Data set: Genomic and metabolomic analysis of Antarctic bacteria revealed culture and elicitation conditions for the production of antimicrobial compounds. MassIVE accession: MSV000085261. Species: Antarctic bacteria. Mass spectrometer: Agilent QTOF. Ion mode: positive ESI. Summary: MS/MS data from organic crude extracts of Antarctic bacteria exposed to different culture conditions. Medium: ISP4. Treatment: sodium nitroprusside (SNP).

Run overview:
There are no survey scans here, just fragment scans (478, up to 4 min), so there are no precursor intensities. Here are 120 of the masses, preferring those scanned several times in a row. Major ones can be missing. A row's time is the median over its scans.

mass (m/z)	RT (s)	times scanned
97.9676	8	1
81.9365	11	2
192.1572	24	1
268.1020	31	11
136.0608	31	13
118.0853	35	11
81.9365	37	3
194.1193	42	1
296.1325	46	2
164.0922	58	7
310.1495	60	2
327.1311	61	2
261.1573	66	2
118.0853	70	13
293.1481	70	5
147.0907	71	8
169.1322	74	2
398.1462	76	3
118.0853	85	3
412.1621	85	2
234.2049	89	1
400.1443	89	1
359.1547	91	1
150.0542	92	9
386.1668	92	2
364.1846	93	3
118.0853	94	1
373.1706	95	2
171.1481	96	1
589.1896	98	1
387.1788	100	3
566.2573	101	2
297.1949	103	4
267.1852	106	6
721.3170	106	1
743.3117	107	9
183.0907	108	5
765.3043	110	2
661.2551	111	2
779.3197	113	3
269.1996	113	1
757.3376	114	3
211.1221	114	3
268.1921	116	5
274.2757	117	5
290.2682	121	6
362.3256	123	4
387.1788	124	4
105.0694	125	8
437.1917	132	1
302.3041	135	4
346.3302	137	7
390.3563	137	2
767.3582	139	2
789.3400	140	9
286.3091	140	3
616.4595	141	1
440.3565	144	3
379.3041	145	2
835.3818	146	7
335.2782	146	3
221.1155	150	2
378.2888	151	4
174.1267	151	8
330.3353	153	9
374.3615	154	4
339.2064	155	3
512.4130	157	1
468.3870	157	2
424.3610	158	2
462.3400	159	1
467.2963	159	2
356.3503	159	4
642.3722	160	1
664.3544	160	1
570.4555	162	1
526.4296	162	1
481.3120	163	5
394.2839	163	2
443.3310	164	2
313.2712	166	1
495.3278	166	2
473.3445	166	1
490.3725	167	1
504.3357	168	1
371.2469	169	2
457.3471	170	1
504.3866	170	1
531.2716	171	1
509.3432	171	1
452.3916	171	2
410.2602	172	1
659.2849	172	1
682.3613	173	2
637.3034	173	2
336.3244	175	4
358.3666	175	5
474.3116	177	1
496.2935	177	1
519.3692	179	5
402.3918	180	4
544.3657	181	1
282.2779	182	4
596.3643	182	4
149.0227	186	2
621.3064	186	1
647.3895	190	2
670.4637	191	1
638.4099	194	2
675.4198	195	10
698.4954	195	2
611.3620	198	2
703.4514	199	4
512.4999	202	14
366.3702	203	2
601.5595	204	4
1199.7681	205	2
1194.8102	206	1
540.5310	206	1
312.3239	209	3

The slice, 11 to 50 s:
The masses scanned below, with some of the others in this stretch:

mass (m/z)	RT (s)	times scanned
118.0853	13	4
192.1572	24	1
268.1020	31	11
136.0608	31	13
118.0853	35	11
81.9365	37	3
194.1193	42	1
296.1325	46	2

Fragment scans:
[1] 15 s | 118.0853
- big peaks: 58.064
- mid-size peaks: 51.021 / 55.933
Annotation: The ion is C5H12NO2+. (p = 0.91).
Peak assignments:
  58.064: C3H8N+

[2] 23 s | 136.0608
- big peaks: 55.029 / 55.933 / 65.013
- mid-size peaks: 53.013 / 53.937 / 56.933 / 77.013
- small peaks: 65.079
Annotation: The ion is C5H6N5+. (p = 1.00).
Peak assignments:
  77.013: C4HN2+
  65.013: C3HN2+
  55.029: C2H3N2+
  53.013: C2HN2+

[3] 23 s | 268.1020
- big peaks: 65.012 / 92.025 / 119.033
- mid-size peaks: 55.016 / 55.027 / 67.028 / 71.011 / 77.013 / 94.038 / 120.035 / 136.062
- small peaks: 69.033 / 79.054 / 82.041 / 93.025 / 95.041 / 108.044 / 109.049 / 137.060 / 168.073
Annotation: [M+H]+ of C10H13N5O4. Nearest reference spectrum Adenosine, Nc1ncnc2c1ncn2C1OC(CO)C(O)C1O; the fit is partial, so an isomer is as likely.
Peak assignments:
  92.025: C4H2N3+
  67.028: C3H3N2+
  65.012: C3HN2+
  55.027: C2H3N2+

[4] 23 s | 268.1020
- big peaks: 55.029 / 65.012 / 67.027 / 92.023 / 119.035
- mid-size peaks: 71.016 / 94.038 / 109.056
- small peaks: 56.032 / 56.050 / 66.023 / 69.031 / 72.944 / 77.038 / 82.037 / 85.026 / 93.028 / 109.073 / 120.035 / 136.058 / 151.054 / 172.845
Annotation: [M+H]+ of C10H13N5O4. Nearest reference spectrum Adenosine, O1C(CO)C(O)C(O)C1n1cnc2c(N)ncnc21; the fit is partial, so an isomer is as likely.
Peak assignments:
  92.023: C4H2N3+
  65.012: C3HN2+
  55.029: C2H3N2+

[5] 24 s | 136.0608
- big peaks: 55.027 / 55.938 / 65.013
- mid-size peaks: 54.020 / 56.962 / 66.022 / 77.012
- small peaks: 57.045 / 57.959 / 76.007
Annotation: The ion is C5H6N5+. (p = 1.00).
Peak assignments:
  77.012: C4HN2+
  65.013: C3HN2+

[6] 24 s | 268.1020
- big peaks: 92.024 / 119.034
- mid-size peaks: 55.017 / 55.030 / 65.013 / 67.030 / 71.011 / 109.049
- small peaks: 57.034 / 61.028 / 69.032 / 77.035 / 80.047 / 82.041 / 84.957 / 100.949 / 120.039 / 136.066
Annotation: C10H13N5O4, [M+H]+: Adenosine or an isomer (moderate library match). Nc1ncnc2c1ncn2C1OC(CO)C(O)C1O.
Peak assignments:
  92.024: C4H2N3+
  67.030: C3H3N2+
  65.013: C3HN2+
  55.030: C2H3N2+

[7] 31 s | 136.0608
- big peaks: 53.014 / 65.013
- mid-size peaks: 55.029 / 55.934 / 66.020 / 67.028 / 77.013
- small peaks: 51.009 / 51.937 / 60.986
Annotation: The ion is C5H6N5+. (p = 1.00).
Peak assignments:
  77.013: C4HN2+
  67.028: C3H3N2+
  65.013: C3HN2+
  55.029: C2H3N2+
  53.014: C2HN2+

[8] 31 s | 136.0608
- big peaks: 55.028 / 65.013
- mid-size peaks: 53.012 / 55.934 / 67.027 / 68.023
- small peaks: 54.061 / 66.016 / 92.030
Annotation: The ion is C5H6N5+. (p = 1.00).
Peak assignments:
  65.013: C3HN2+
  55.028: C2H3N2+
  53.012: C2HN2+

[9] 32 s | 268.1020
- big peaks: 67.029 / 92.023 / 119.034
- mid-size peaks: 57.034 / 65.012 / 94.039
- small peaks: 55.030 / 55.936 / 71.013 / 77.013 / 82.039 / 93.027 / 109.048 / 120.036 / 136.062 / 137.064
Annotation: Level 3: C10H13N5O4 | [M+H]+ | Adenosine or isomer | Nc1ncnc2c1ncn2C1OC(CO)C(O)C1O.
Peak assignments:
  92.023: C4H2N3+
  71.013: C3H3O2+
  67.029: C3H3N2+
  65.012: C3HN2+
  55.030: C2H3N2+

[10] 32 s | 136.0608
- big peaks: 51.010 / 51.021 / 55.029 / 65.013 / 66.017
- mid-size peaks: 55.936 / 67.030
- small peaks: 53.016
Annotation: The ion is C5H6N5+. (p = 1.00).
Peak assignments:
  67.030: C3H3N2+
  65.013: C3HN2+
  55.029: C2H3N2+

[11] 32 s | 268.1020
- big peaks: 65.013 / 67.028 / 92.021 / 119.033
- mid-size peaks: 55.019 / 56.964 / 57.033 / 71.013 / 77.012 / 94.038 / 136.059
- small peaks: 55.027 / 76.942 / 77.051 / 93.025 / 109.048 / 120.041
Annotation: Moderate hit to Adenosine, Nc1ncnc2c1ncn2C1OC(CO)C(O)C1O; C10H13N5O4 as [M+H]+. The formula is firmer than the structure.
Peak assignments:
  119.033: C4H7O4+
  71.013: C3H3O2+
  67.028: C3H3N2+
  65.013: C3HN2+
  55.027: C2H3N2+

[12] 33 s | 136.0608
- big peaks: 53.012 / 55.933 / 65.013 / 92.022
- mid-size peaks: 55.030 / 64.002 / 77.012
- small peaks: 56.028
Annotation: The ion is C5H6N5+. (p = 1.00).
Peak assignments:
  77.012: C4HN2+
  65.013: C3HN2+
  55.030: C2H3N2+
  53.012: C2HN2+

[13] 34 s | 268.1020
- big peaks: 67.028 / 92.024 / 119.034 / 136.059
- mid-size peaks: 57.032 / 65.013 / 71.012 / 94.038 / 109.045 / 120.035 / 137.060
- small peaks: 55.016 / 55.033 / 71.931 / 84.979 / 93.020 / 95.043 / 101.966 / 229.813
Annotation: Formula C10H13N5O4, ion [M+H]+. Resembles Adenosine (Nc1ncnc2c1ncn2C1OC(CO)C(O)C1O) but not peak for peak; possibly an isomer.
Peak assignments:
  92.024: C4H2N3+
  71.012: C3H3O2+
  67.028: C3H3N2+
  65.013: C3HN2+

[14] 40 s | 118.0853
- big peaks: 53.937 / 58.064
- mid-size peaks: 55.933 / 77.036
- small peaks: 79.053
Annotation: The ion is C5H12NO2+. (p = 0.96).
Peak assignments:
  58.064: C3H8N+

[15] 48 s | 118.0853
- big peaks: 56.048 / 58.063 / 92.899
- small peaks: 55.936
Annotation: The ion is C5H12NO2+. (p = 0.99).
Peak assignments:
  58.063: C3H8N+
  56.048: C3H6N+

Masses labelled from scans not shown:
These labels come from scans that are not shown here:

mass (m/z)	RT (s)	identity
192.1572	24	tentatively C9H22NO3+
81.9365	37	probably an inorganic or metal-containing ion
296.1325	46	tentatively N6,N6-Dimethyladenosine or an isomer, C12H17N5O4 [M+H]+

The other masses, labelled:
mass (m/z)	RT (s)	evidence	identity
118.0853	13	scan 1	C5H12NO2+
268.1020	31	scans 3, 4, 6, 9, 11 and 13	tentatively Adenosine or an isomer, C10H13N5O4 [M+H]+
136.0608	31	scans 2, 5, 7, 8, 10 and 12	C5H6N5+
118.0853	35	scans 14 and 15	C5H12NO2+
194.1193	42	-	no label